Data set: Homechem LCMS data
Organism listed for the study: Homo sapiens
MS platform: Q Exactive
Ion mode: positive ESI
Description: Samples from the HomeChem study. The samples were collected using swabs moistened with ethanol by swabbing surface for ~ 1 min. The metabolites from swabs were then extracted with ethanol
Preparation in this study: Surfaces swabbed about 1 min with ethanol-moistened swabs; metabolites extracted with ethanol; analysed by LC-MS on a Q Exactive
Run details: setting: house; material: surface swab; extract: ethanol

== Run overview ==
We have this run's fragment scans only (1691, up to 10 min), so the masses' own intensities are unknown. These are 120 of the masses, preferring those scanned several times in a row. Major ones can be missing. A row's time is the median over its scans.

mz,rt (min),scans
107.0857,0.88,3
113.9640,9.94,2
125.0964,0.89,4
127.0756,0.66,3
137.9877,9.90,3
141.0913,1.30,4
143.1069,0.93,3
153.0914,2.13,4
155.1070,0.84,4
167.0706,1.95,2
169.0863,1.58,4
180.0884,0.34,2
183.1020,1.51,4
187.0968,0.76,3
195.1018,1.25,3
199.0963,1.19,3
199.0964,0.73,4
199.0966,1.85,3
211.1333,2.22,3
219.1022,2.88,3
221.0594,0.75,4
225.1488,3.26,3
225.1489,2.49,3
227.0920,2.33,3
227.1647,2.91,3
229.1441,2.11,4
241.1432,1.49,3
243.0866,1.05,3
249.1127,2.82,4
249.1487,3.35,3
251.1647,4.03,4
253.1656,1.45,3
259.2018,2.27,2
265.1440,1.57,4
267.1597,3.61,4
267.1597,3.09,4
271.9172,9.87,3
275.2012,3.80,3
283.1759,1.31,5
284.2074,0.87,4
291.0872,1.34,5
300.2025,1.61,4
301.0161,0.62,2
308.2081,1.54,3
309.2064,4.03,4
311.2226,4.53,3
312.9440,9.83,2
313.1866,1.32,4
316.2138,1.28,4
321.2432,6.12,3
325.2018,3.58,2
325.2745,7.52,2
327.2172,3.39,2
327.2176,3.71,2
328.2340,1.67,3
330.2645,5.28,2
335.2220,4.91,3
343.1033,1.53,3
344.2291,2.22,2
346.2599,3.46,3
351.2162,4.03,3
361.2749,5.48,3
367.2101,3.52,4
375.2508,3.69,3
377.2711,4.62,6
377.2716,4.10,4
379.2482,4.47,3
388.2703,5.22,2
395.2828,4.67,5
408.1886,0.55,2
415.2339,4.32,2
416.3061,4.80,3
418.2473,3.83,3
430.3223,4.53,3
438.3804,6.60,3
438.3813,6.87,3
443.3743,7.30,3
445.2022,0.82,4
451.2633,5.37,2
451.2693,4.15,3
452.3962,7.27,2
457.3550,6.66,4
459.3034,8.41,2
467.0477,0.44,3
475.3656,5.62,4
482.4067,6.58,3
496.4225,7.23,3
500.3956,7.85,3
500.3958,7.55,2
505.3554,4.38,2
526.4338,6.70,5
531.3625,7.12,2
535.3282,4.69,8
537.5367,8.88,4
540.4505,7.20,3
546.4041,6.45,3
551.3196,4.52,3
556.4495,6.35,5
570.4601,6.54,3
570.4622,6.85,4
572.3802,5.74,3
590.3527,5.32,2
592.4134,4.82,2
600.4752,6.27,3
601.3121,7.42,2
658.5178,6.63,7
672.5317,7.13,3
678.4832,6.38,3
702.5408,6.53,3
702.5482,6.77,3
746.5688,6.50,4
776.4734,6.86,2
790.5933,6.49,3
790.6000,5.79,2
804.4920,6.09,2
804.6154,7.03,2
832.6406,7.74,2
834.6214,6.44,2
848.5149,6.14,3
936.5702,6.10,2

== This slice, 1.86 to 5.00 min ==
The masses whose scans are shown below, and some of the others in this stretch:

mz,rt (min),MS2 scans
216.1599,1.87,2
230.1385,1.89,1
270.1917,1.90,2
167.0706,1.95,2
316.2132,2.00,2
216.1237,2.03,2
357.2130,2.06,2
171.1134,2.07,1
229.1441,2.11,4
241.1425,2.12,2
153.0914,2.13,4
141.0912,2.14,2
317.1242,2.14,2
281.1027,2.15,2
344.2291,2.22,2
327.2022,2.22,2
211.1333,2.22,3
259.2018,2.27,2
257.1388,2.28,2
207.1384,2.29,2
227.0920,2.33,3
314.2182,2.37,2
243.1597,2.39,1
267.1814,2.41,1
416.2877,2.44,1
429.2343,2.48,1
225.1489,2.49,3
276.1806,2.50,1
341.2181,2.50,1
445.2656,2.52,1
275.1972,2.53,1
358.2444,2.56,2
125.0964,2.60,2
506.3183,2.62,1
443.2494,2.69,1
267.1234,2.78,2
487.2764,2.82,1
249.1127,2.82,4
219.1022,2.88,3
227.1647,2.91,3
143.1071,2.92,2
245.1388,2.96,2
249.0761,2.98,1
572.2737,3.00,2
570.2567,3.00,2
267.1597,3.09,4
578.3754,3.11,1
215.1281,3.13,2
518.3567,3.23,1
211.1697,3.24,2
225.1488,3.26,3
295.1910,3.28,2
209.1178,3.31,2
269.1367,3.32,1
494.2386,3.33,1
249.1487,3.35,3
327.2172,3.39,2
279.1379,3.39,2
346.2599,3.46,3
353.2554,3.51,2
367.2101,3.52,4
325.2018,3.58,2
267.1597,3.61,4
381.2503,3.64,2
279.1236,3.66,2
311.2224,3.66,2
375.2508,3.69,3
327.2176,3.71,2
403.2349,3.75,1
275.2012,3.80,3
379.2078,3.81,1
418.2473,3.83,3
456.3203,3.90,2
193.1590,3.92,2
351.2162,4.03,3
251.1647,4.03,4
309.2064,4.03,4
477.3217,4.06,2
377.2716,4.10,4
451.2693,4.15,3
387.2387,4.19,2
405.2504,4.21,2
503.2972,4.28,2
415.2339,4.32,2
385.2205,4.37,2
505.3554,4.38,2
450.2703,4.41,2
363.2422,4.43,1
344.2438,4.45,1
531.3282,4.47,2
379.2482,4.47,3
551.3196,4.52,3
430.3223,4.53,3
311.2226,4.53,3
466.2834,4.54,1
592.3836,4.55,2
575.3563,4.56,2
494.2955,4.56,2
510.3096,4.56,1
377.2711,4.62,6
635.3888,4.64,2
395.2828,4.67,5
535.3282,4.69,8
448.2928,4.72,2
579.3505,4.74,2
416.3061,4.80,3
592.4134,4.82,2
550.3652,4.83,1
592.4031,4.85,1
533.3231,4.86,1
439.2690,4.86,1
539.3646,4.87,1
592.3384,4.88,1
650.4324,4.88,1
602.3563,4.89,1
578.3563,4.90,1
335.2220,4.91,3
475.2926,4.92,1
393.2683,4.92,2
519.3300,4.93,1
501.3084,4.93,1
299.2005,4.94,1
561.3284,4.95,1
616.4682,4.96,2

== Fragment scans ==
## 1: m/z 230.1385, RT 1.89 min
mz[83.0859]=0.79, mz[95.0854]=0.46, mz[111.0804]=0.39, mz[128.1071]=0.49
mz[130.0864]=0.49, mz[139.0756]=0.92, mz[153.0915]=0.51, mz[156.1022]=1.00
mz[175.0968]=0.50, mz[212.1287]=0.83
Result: Composition C11H20NO4+; not identified further. Confidence 0.99.
Assigned peaks:
83.0859 C6H11+
95.0854 C7H11+
111.0804 C7H11O+
128.1071 C7H14NO+
130.0864 C6H12NO2+
139.0756 C8H11O2+
153.0915 C9H13O2+
156.1022 C8H14NO2+
175.0968 C8H15O4+
212.1287 C11H18NO3+

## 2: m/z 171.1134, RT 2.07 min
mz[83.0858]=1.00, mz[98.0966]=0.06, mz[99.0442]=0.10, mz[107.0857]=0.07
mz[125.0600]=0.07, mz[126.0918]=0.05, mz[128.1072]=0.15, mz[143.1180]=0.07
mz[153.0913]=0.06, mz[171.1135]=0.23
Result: C8H15N2O2+; most likely C8H14N2O2 as [M+H]+. No structure assigned. Confidence 0.90.
Assigned peaks:
83.0858 C6H11+
98.0966 C6H12N+
99.0442 C5H7O2+
125.0600 C7H9O2+
126.0918 C7H12NO+
128.1072 C7H14NO+
143.1180 C7H15N2O+
171.1135 C8H15N2O2+ precursor
Possible structures for C8H14N2O2 [M+H]+ (probability):
1,4-diazecane-2,3-dione, O=C1NCCCCCCNC1=O, p=0.11
other, p=0.89

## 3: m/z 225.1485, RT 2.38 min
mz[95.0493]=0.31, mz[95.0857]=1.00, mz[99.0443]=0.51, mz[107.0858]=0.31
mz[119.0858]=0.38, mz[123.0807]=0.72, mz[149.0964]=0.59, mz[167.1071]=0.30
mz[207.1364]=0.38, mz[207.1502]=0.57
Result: C13H21O3+; most likely C13H20O3 as [M+H]+. No structure assigned. Confidence 0.86.
Assigned peaks:
95.0493 C6H7O+
95.0857 C7H11+
99.0443 C5H7O2+
107.0858 C8H11+
119.0858 C9H11+
123.0807 C8H11O+
149.0964 C10H13O+
167.1071 C10H15O2+

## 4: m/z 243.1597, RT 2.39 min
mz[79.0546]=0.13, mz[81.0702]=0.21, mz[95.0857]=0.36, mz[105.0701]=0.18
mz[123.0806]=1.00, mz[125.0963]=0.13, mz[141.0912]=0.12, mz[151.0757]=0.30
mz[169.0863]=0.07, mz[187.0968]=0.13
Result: C13H23O4+; most likely C13H22O4 as [M+H]+. No structure assigned. Confidence 0.89.
Assigned peaks:
79.0546 C6H7+
81.0702 C6H9+
95.0857 C7H11+
105.0701 C8H9+
123.0806 C8H11O+
141.0912 C8H13O2+
169.0863 C9H13O3+
187.0968 C9H15O4+

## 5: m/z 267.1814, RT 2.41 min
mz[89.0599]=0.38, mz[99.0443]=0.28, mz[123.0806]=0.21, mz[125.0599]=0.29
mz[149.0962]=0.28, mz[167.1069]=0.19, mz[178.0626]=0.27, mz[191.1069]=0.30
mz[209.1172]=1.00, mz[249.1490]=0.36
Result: Ion formula probably C12H27O6+. Confidence 0.56.
Assigned peaks:
89.0599 C4H9O2+
99.0443 C5H7O2+
123.0806 C8H11O+
125.0599 C7H9O2+
149.0962 C10H13O+
167.1069 C10H15O2+

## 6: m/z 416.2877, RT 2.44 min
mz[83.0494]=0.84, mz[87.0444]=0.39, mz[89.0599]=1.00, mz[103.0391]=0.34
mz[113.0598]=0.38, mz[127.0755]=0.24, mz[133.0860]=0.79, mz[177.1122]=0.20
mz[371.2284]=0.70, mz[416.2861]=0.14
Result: C18H42NO9+; most likely C18H38O9 as [M+NH4]+. No structure assigned. A better scan would help confirm this. Confidence 0.71.
Assigned peaks:
83.0494 C5H7O+
87.0444 C4H7O2+
89.0599 C4H9O2+
103.0391 C4H7O3+
113.0598 C6H9O2+
127.0755 C7H11O2+
133.0860 C6H13O3+
177.1122 C8H17O4+
371.2284 C16H35O9+
416.2861 C18H42NO9+ precursor

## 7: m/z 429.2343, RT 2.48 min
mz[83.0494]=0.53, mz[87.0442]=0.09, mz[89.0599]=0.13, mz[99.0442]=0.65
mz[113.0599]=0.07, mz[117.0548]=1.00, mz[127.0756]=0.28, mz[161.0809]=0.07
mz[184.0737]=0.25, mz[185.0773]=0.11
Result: C18H37O11+; most likely C18H36O11 as [M+H]+. No structure assigned. A better scan would help confirm this. Confidence 0.86.
Assigned peaks:
83.0494 C5H7O+
87.0442 C4H7O2+
89.0599 C4H9O2+
99.0442 C5H7O2+
113.0599 C6H9O2+
117.0548 C5H9O3+
127.0756 C7H11O2+
161.0809 C7H13O4+

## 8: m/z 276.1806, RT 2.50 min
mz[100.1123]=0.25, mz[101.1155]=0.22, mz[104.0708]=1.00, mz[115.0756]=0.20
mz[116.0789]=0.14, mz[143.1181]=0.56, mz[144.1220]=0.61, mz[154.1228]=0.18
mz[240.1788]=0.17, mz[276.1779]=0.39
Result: Composition C13H26NO5+; not identified further. A better scan would help confirm this.

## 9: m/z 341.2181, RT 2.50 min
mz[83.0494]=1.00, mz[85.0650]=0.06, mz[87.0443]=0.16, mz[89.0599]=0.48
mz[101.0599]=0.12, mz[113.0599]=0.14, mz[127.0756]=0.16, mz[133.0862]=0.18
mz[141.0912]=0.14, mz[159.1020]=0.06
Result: Tentatively COCCOCCOCCOCCOCCOCCOCCO (C15H32O8, [M+H]+). Confidence 0.57. Likely class: Organooxygen compounds. A better scan would help confirm this.
Assigned peaks:
83.0494 C5H7O+
85.0650 C5H9O+
87.0443 C4H7O2+
89.0599 C4H9O2+
101.0599 C5H9O2+
113.0599 C6H9O2+
127.0756 C7H11O2+
133.0862 C6H13O3+
141.0912 C8H13O2+
159.1020 C8H15O3+
Possible structures for C15H32O8 [M+H]+ (probability):
COCCOCCOCCOCCOCCOCCOCCO, p=0.57
other, p=0.43

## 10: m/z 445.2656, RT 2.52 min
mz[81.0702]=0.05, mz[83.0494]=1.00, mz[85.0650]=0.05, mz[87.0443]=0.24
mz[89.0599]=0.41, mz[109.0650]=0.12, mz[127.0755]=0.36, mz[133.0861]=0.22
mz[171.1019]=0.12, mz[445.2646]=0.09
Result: C19H41O11+; most likely C19H40O11 as [M+H]+. No structure assigned. Confidence 0.81.
Assigned peaks:
81.0702 C6H9+
83.0494 C5H7O+
85.0650 C5H9O+
87.0443 C4H7O2+
89.0599 C4H9O2+
109.0650 C7H9O+
127.0755 C7H11O2+
133.0861 C6H13O3+
171.1019 C9H15O3+
445.2646 C19H41O11+ precursor

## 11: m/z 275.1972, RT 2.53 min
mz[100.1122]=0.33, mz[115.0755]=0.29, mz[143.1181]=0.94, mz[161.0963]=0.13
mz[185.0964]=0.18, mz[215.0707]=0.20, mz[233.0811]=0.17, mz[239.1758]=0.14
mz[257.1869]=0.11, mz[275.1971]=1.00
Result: C13H27N2O4+; most likely C13H26N2O4 as [M+H]+. No structure assigned. Confidence 0.97.
Assigned peaks:
100.1122 C6H14N+
115.0755 C6H11O2+
143.1181 C7H15N2O+
161.0963 C11H13O+
239.1758 C13H23N2O2+
257.1869 C13H25N2O3+
275.1971 C13H27N2O4+ precursor

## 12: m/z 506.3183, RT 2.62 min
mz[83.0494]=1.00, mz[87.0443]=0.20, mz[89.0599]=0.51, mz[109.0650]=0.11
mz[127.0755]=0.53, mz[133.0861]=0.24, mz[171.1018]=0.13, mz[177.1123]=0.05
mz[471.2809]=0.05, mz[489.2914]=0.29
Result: C21H48NO12+; most likely C21H44O12 as [M+NH4]+. No structure assigned. Confidence 0.99.
Assigned peaks:
83.0494 C5H7O+
87.0443 C4H7O2+
89.0599 C4H9O2+
109.0650 C7H9O+
127.0755 C7H11O2+
133.0861 C6H13O3+
171.1018 C9H15O3+
177.1123 C8H17O4+
471.2809 C21H43O11+
489.2914 C21H45O12+
Possible structures for C21H44O12 [M+NH4]+ (probability):
OCCOCCOCC(COCCOCCO)(COCCOCCO)COCCOCCO, p=0.11
OCCOCCOCCOCCOCC(O)CC(O)COCCOCCOCCOCCO (in silico), p=0.05
other, p=0.84

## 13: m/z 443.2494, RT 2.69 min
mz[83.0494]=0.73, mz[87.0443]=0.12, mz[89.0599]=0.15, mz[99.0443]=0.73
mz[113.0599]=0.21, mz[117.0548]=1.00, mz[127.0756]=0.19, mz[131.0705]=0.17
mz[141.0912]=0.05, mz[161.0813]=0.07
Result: Ion formula probably C19H39O11+. Confidence 0.59.
Assigned peaks:
83.0494 C5H7O+
87.0443 C4H7O2+
89.0599 C4H9O2+
99.0443 C5H7O2+
113.0599 C6H9O2+
117.0548 C5H9O3+
127.0756 C7H11O2+
131.0705 C6H11O3+
141.0912 C8H13O2+
161.0813 C7H13O4+
Possible structures for C19H38O11 [M+H]+ (probability):
O=C(O)CCOCCOCCOCCOCCOCCOCCOCCOCCO, p=0.11
other, p=0.89

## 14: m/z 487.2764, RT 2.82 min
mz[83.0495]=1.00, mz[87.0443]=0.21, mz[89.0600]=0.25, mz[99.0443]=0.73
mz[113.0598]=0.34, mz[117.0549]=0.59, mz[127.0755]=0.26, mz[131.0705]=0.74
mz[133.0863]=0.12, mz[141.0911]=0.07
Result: Ion C21H43O12+; neutral C21H42O12, RDBE 1; structure open.
Assigned peaks:
83.0495 C5H7O+
87.0443 C4H7O2+
89.0600 C4H9O2+
99.0443 C5H7O2+
113.0598 C6H9O2+
117.0549 C5H9O3+
127.0755 C7H11O2+
131.0705 C6H11O3+
133.0863 C6H13O3+
141.0911 C8H13O2+

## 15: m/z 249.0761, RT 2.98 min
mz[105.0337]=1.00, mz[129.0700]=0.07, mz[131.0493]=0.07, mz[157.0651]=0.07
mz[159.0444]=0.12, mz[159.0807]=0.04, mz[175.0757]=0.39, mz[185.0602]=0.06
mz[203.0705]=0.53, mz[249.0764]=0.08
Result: C13H13O5+; most likely C13H12O5 as [M+H]+. No structure assigned. Confidence 0.75.
Assigned peaks:
105.0337 C7H5O+
129.0700 C10H9+
131.0493 C9H7O+
157.0651 C11H9O+
159.0444 C10H7O2+
159.0807 C11H11O+
175.0757 C11H11O2+
185.0602 C12H9O2+
203.0705 C12H11O3+
249.0764 C13H13O5+ precursor

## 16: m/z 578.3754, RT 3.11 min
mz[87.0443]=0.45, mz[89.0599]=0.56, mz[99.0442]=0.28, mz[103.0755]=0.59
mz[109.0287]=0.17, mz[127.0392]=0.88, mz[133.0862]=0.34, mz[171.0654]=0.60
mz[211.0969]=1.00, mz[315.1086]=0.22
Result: C25H56NO13+; most likely C25H52O13 as [M+NH4]+. No structure assigned. Confidence 0.94. Likely class: Organooxygen compounds.
Assigned peaks:
87.0443 C4H7O2+
89.0599 C4H9O2+
99.0442 C5H7O2+
103.0755 C5H11O2+
109.0287 C6H5O2+
127.0392 C6H7O3+
133.0862 C6H13O3+
171.0654 C8H11O4+
211.0969 C11H15O4+
315.1086 C14H19O8+
Possible structures for C25H52O13 [M+NH4]+ (probability):
COCCOCCOCCOCCOCCOCCOCCOCCOCCOCCOCCOCCO, p=0.44
other, p=0.56

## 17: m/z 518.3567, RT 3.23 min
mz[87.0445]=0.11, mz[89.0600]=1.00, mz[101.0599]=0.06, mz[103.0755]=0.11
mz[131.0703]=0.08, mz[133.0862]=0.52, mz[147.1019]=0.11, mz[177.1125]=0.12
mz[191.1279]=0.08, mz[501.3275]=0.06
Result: Level 3: related to the [M+NH4]+ ion of undecaethylene glycol, OCCOCCOCCOCCOCCOCCOCCOCCOCCOCCOCCO, with +CH2 -O (-1.9793 Da). 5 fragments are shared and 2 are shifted. Likely C23H48O11, observed as [M+NH4]+. The link is tentative.
Assigned peaks:
87.0445 C4H7O2+
89.0600 C4H9O2+
131.0703 C6H11O3+
133.0862 C6H13O3+
177.1125 C8H17O4+
501.3275 C23H49O11+

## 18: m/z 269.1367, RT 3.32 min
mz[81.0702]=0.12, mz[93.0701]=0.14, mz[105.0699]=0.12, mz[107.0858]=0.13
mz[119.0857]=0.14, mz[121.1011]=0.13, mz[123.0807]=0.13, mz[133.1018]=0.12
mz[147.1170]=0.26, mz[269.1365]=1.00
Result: Small ions: 147.1170 C11H15+, 133.1018 C10H13+, 123.0807 C8H11O+, 121.1011 C9H13+, 119.0857 C9H11+, 107.0858 C8H11+, 105.0699 C8H9+, 93.0701 C7H9+, 81.0702 C6H9+. Candidate ion formulas, none certain: C12H22NaO5+, score 0.36; C18H21S+, score 0.32.

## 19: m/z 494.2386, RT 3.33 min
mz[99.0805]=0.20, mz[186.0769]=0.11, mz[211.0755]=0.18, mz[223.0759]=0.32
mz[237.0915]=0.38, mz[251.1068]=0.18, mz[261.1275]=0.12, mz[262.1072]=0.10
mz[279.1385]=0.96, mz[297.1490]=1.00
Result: C25H36NO9+; most likely C25H32O9 as [M+NH4]+. No structure assigned. Confidence 0.96.
Assigned peaks:
99.0805 C6H11O+
186.0769 C8H12NO4+
211.0755 C14H11O2+
223.0759 C15H11O2+
237.0915 C16H13O2+
251.1068 C17H15O2+
261.1275 C19H17O+
262.1072 C14H16NO4+
297.1490 C19H21O3+

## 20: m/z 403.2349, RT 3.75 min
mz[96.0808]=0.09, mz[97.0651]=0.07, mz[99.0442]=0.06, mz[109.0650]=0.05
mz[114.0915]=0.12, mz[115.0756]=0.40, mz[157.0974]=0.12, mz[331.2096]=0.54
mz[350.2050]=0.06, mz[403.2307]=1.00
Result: Small ions: 157.0974 C7H13N2O2+, 115.0756 C6H11O2+, 114.0915 C6H12NO+, 109.0650 C7H9O+, 99.0442 C5H7O2+, 97.0651 C6H9O+, 96.0808 C6H10N+.

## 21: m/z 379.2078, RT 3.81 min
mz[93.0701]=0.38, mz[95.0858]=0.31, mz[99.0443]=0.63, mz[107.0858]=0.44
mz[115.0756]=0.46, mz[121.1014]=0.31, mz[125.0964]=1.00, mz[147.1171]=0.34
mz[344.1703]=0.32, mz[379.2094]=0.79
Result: C16H31N2O8+ fits the precursor's mass; [M+H]+ of C16H30N2O8. Structure not assigned.
Assigned peaks:
93.0701 C7H9+
95.0858 C7H11+
99.0443 C5H7O2+
107.0858 C8H11+
115.0756 C6H11O2+
121.1014 C9H13+
147.1171 C11H15+
344.1703 C16H26NO7+
379.2094 C16H31N2O8+ precursor

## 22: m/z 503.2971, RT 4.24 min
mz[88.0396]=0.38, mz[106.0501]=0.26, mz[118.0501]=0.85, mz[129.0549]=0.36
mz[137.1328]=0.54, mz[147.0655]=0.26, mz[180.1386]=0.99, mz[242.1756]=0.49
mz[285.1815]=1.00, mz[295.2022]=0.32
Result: C24H43N2O9+; most likely C24H42N2O9 as [M+H]+. No structure assigned. Confidence 0.93.
Assigned peaks:
88.0396 C3H6NO2+
106.0501 C3H8NO3+
118.0501 C4H8NO3+
129.0549 C6H9O3+
137.1328 C10H17+
147.0655 C6H11O4+
180.1386 C11H18NO+
242.1756 C13H24NO3+
285.1815 C14H25N2O4+
295.2022 C16H27N2O3+

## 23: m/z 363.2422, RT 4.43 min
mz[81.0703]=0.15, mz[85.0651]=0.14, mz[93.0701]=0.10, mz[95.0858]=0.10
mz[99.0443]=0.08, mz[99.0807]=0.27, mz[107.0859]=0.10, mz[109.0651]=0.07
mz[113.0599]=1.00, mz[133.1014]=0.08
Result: Small ions: 133.1014 C10H13+, 113.0599 C6H9O2+, 109.0651 C7H9O+, 107.0859 C8H11+, 99.0807 C6H11O+, 99.0443 C5H7O2+, 95.0858 C7H11+, 93.0701 C7H9+, 85.0651 C5H9O+, 81.0703 C6H9+.

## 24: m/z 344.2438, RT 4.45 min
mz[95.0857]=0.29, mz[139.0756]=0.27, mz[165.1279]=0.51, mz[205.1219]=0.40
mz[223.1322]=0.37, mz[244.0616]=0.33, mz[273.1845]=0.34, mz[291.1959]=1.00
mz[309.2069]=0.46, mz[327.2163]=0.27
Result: C18H34NO5+; most likely C18H30O5 as [M+NH4]+. No structure assigned. Confidence 0.96.
Assigned peaks:
95.0857 C7H11+
139.0756 C8H11O2+
165.1279 C11H17O+
273.1845 C18H25O2+
291.1959 C18H27O3+
309.2069 C18H29O4+
327.2163 C18H31O5+

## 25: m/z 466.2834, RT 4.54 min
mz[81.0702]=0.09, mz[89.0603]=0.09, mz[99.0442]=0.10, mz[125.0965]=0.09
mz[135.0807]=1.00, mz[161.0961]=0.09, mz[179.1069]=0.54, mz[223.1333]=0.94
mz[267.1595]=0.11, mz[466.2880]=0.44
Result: C25H40NO7+; most likely C25H36O7 as [M+NH4]+. No structure assigned. Confidence 0.94. Likely class: Benzene and substituted derivatives.
Assigned peaks:
81.0702 C6H9+
99.0442 C5H7O2+
135.0807 C9H11O+
161.0961 C11H13O+
179.1069 C11H15O2+
223.1333 C13H19O3+
267.1595 C15H23O4+
Possible structures for C25H36O7 [M+NH4]+ (probability):
CC(C)(c1ccc(OCCOCCO)cc1)c1ccc(OCCOCCOCCO)cc1 (in silico), p=0.21
other, p=0.79

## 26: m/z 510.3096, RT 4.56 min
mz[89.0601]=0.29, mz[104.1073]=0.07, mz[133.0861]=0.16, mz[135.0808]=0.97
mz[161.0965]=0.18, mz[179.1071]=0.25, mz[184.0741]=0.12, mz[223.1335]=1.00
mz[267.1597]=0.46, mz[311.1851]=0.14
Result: [M+NH4]+ of C27H40O8; a weak lead is CC(C)(c1ccc(OCCOCCOCCO)cc1)c1ccc(OCCOCCOCCO)cc1 or something close to it. Confidence 0.51.
Assigned peaks:
135.0808 C9H11O+
161.0965 C11H13O+
179.1071 C11H15O2+
223.1335 C13H19O3+
267.1597 C15H23O4+
311.1851 C17H27O5+
Possible structures for C27H40O8 [M+NH4]+ (probability):
CC(C)(c1ccc(OCCOCCOCCO)cc1)c1ccc(OCCOCCOCCO)cc1, p=0.35
other, p=0.65

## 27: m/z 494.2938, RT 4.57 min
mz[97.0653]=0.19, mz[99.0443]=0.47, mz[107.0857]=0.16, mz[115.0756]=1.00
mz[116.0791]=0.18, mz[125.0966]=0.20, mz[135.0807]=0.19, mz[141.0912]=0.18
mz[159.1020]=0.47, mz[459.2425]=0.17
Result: Small ions: 159.1020 C8H15O3+, 141.0912 C8H13O2+, 135.0807 C9H11O+, 115.0756 C6H11O2+, 107.0857 C8H11+, 99.0443 C5H7O2+, 97.0653 C6H9O+. Candidate ion formulas, none certain: C27H44NO5S+, score 0.47.

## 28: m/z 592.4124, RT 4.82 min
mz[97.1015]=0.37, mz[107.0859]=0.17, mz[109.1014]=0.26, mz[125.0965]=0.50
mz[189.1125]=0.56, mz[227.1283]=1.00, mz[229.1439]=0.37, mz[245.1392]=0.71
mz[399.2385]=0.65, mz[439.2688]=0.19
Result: Small ions: 109.1014 C8H13+, 107.0859 C8H11+, 97.1015 C7H13+.

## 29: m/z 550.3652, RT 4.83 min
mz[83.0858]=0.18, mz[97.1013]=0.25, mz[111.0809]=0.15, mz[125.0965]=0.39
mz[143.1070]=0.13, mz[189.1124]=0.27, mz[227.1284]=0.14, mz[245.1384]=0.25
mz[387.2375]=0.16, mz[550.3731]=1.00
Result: Small ions: 143.1070 C8H15O2+, 111.0809 C7H11O+, 97.1013 C7H13+, 83.0858 C6H11+.

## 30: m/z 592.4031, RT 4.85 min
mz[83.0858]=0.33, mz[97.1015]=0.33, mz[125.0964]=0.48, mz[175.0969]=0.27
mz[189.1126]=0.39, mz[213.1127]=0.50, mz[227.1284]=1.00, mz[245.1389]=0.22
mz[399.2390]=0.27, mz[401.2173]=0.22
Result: Small ions: 97.1015 C7H13+, 83.0858 C6H11+.

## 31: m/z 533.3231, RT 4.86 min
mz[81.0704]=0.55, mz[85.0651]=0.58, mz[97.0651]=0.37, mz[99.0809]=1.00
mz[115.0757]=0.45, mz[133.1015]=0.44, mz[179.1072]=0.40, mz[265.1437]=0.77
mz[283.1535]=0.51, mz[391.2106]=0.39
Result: Small ions: 133.1015 C10H13+, 115.0757 C6H11O2+, 99.0809 C6H11O+, 97.0651 C6H9O+, 85.0651 C5H9O+, 81.0704 C6H9+.

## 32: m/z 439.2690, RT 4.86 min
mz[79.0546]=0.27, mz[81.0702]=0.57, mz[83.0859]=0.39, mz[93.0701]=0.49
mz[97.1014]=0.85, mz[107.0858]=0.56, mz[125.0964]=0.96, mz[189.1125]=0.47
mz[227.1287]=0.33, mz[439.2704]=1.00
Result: Ion formula probably C24H39O7+. Confidence 0.74.
Assigned peaks:
79.0546 C6H7+
81.0702 C6H9+
83.0859 C6H11+
93.0701 C7H9+
97.1014 C7H13+
107.0858 C8H11+
189.1125 C9H17O4+
227.1287 C12H19O4+
439.2704 C24H39O7+ precursor

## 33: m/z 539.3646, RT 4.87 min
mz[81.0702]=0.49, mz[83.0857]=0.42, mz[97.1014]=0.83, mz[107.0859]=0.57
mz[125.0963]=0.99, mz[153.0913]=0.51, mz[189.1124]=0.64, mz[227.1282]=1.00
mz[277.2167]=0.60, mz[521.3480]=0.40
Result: Small ions: 107.0859 C8H11+, 97.1014 C7H13+, 83.0857 C6H11+, 81.0702 C6H9+. Candidate ion formulas, none certain: C27H57O6P2+, score 0.09.

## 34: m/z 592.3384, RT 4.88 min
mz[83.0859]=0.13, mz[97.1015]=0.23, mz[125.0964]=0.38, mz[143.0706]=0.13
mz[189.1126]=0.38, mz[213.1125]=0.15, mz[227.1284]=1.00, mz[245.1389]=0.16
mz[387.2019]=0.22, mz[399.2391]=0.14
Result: Small ions: 143.0706 C7H11O3+, 97.1015 C7H13+, 83.0859 C6H11+. Candidate ion formulas, none certain: C30H52NNaO7P+, score 0.14.

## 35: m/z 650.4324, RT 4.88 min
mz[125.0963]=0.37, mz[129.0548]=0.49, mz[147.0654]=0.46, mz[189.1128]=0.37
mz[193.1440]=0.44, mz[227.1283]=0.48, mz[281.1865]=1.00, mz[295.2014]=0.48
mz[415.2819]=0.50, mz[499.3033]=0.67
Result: Small ions: 129.0548 C6H9O3+.

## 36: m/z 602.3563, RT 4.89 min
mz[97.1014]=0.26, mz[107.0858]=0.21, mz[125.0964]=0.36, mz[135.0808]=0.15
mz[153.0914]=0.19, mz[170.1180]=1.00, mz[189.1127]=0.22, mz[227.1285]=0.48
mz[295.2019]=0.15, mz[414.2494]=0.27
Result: Ion formula probably C30H52NO11+. Confidence 0.67.
Assigned peaks:
97.1014 C7H13+
107.0858 C8H11+
135.0808 C9H11O+
153.0914 C9H13O2+
170.1180 C9H16NO2+
189.1127 C9H17O4+
227.1285 C12H19O4+
414.2494 C21H36NO7+

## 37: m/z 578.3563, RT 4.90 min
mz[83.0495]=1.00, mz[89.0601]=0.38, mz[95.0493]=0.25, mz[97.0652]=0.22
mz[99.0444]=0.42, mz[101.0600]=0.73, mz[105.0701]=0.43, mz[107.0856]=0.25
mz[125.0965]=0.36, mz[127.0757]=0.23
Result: Ion formula probably C28H52NO11+. Confidence 0.64.
Assigned peaks:
83.0495 C5H7O+
89.0601 C4H9O2+
95.0493 C6H7O+
97.0652 C6H9O+
99.0444 C5H7O2+
101.0600 C5H9O2+
105.0701 C8H9+
107.0856 C8H11+
127.0757 C7H11O2+

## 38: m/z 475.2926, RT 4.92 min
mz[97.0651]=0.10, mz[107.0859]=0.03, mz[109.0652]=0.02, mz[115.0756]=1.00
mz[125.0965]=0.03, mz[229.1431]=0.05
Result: [M+H]+ of C24H42O9, probably CC1OC(OC2CCC(OC3CCC(OC4CCC(O)OC4C)OC3C)OC2C)CCC1O. Confidence 0.72.
Assigned peaks:
97.0651 C6H9O+
115.0756 C6H11O2+
229.1431 C12H21O4+
Possible structures for C24H42O9 [M+H]+ (probability):
CC1OC(OC2CCC(OC3CCC(OC4CCC(O)OC4C)OC3C)OC2C)CCC1O, p=0.72
other, p=0.28

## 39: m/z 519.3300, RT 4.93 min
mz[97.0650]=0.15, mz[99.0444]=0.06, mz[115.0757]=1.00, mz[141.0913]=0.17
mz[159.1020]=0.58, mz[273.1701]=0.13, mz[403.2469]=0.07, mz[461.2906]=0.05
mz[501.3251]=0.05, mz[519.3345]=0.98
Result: Small ions: 159.1020 C8H15O3+, 141.0913 C8H13O2+, 115.0757 C6H11O2+, 99.0444 C5H7O2+, 97.0650 C6H9O+.

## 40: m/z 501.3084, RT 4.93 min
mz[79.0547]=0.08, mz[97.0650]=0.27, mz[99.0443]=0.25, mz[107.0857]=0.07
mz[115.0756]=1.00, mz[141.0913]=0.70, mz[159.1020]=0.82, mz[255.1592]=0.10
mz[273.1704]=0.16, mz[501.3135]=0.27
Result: Small ions: 159.1020 C8H15O3+, 141.0913 C8H13O2+, 115.0756 C6H11O2+, 107.0857 C8H11+, 99.0443 C5H7O2+, 97.0650 C6H9O+, 79.0547 C6H7+. Candidate ion formulas, none certain: C27H41N4O5+, score 0.31; C26H45O9+, score 0.13.

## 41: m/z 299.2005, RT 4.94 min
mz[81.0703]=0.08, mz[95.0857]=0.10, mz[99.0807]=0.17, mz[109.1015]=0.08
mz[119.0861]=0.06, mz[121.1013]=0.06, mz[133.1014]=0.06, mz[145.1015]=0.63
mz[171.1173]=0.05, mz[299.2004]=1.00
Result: Composition C20H27O2+; not identified further. Confidence 1.00.
Assigned peaks:
81.0703 C6H9+
95.0857 C7H11+
99.0807 C6H11O+
109.1015 C8H13+
119.0861 C9H11+
121.1013 C9H13+
133.1014 C10H13+
145.1015 C11H13+
171.1173 C13H15+
299.2004 C20H27O2+ precursor

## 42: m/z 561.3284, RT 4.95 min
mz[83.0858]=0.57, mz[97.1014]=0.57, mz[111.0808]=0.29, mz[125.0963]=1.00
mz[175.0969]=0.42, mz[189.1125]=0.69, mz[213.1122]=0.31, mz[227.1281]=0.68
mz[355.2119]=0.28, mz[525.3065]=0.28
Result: Ion formula probably C28H49O11+.
Assigned peaks:
83.0858 C6H11+
97.1014 C7H13+
111.0808 C7H11O+
175.0969 C8H15O4+
189.1125 C9H17O4+
213.1122 C11H17O4+
227.1281 C12H19O4+
355.2119 C19H31O6+
525.3065 C28H45O9+

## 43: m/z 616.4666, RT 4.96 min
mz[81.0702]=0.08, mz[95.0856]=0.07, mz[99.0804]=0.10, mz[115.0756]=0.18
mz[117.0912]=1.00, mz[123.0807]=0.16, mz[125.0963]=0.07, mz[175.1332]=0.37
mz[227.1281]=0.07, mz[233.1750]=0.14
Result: Tentatively PPG (10), CC(O)COC(C)COC(C)COC(C)COC(C)COC(C)COC(C)COC(C)COC(C)COC(C)CO (C30H62O11, [M+NH4]+). Confidence 0.69.
Assigned peaks:
81.0702 C6H9+
95.0856 C7H11+
99.0804 C6H11O+
115.0756 C6H11O2+
117.0912 C6H13O2+
123.0807 C8H11O+
175.1332 C9H19O3+
227.1281 C12H19O4+
233.1750 C12H25O4+
Possible structures for C30H62O11 [M+NH4]+ (probability):
PPG (10), CC(O)COC(C)COC(C)COC(C)COC(C)COC(C)COC(C)COC(C)COC(C)COC(C)CO, p=0.69
CC(O)COC(C)COC(C)COC(C)COC(C)COCC(C)OCC(C)OCC(C)OCC(C)OCC(C)O, p=0.07
other, p=0.24

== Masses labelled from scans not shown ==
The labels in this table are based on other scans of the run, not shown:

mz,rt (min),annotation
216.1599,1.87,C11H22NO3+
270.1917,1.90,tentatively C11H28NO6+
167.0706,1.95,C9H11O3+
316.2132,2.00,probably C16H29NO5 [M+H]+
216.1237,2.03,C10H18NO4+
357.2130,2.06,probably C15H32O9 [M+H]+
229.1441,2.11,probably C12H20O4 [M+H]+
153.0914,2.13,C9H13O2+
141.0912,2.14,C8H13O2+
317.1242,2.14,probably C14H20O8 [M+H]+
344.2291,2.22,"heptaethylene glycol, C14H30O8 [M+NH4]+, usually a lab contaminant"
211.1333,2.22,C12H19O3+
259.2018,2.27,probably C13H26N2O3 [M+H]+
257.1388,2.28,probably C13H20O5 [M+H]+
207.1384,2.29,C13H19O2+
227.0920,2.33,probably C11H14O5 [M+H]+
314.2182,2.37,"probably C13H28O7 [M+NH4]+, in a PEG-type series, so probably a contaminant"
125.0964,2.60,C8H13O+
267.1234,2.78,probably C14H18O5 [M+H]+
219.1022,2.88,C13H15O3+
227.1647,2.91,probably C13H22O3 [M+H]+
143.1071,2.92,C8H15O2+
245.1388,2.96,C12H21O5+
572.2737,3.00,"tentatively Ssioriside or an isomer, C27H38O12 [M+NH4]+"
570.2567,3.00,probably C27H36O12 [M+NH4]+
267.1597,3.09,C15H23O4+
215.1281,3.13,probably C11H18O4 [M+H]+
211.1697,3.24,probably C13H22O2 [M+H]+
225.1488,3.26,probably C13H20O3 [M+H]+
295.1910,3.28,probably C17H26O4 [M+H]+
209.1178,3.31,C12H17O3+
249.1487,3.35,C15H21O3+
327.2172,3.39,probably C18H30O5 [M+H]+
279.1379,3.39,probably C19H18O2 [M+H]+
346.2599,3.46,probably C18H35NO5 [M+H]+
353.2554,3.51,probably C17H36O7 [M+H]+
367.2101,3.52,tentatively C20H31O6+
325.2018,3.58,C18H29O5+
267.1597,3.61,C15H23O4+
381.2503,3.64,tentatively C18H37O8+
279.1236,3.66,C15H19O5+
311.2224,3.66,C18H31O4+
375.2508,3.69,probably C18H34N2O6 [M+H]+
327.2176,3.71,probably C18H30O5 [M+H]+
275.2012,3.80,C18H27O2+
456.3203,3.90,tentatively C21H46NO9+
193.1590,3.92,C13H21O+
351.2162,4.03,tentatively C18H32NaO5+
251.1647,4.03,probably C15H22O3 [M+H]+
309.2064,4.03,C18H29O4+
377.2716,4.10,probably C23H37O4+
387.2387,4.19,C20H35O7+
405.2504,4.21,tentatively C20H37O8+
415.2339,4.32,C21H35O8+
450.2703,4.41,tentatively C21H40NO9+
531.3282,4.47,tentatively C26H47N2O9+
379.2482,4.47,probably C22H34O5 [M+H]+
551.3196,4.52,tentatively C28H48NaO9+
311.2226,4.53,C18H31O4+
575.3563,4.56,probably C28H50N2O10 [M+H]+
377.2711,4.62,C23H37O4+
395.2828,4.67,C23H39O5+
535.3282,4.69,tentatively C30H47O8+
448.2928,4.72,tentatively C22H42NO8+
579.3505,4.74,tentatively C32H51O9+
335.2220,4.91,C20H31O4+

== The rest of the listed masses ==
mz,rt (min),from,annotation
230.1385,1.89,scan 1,C11H20NO4+
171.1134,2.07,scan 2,probably C8H14N2O2 [M+H]+
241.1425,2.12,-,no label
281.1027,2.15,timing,probably [M+H-2H2O]+ of the molecule that gives 317.1242 (C14H20O8)
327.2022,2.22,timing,"probably [M+H]+ of the molecule that gives 344.2291 (heptaethylene glycol), usually a lab contaminant"
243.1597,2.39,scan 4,probably C13H22O4 [M+H]+
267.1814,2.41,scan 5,tentatively C12H27O6+
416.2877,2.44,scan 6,probably C18H38O9 [M+NH4]+
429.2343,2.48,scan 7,probably C18H36O11 [M+H]+
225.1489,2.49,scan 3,probably C13H20O3 [M+H]+
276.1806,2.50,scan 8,probably C13H26NO5+
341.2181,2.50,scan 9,"tentatively COCCOCCOCCOCCOCCOCCOCCO, C15H32O8 [M+H]+, usually a lab contaminant"
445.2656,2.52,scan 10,probably C19H40O11 [M+H]+
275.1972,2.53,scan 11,probably C13H26N2O4 [M+H]+
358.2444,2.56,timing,"probably [M+NH4]+ of the molecule that gives 341.2181 (tentatively COCCOCCOCCOCCOCCOCCOCCO), usually a lab contaminant"
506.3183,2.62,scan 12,probably C21H44O12 [M+NH4]+
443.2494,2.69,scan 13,tentatively C19H39O11+
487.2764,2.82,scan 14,C21H43O12+
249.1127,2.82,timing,probably [M+H-H2O]+ of the molecule that gives 267.1234 (C14H18O5)
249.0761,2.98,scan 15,probably C13H12O5 [M+H]+
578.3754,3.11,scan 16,"probably C25H52O13 [M+NH4]+, in a PEG-type series, so probably a contaminant"
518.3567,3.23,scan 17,"probably C23H48O11 [M+NH4]+, in a PEG-type series, so probably a contaminant"
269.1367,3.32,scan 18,no label
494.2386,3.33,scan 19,probably C25H32O9 [M+NH4]+
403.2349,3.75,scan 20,no label
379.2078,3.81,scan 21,probably C16H30N2O8 [M+H]+
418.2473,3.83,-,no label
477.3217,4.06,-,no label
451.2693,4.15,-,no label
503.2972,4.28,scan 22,probably C24H42N2O9 [M+H]+
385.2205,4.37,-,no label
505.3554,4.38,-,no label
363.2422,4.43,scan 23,no label
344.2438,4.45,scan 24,probably C18H30O5 [M+NH4]+
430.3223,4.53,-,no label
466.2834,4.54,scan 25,probably C25H36O7 [M+NH4]+
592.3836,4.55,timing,probably [M+NH4]+ of the molecule that gives 575.3563 (C28H50N2O10)
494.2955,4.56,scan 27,no label
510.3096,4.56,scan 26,"tentatively CC(C)(c1ccc(OCCOCCOCCO)cc1)c1ccc(OCCOCCOCCO)cc1 or an isomer, C27H40O8 [M+NH4]+, usually a lab contaminant"
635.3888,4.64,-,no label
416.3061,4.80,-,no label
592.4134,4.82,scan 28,no label
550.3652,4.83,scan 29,no label
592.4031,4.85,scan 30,no label
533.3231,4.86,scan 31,no label
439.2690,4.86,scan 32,tentatively C24H39O7+
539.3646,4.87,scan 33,no label
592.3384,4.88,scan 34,no label
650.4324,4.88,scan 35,no label
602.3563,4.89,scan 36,tentatively C30H52NO11+
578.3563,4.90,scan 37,tentatively C28H52NO11+
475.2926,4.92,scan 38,"likely CC1OC(OC2CCC(OC3CCC(OC4CCC(O)OC4C)OC3C)OC2C)CCC1O, C24H42O9 [M+H]+"
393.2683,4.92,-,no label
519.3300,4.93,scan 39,no label
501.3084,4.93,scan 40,no label
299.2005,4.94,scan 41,C20H27O2+
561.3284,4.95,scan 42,tentatively C28H49O11+
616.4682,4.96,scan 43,"tentatively PPG (10), C30H62O11 [M+NH4]+, usually a lab contaminant"

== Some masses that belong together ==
- At 2.14 min, 2 masses probably come from one molecule, C14H20O8: 317.1242 [M+H]+ and 281.1027 [M+H-2H2O]+.
- At 2.22 min, 2 masses probably come from one molecule, heptaethylene glycol (C14H30O8), usually a lab contaminant: 344.2291 [M+NH4]+ and 327.2022 [M+H]+.
- At 2.50 min, 2 masses probably come from one molecule, tentatively COCCOCCOCCOCCOCCOCCOCCO (C15H32O8), usually a lab contaminant: 341.2181 [M+H]+ and 358.2444 [M+NH4]+.
- At 2.78 min, 2 masses probably come from one molecule, C14H18O5: 267.1234 [M+H]+ and 249.1127 [M+H-H2O]+.
- At 4.56 min, 2 masses probably come from one molecule, C28H50N2O10: 575.3563 [M+H]+ and 592.3836 [M+NH4]+.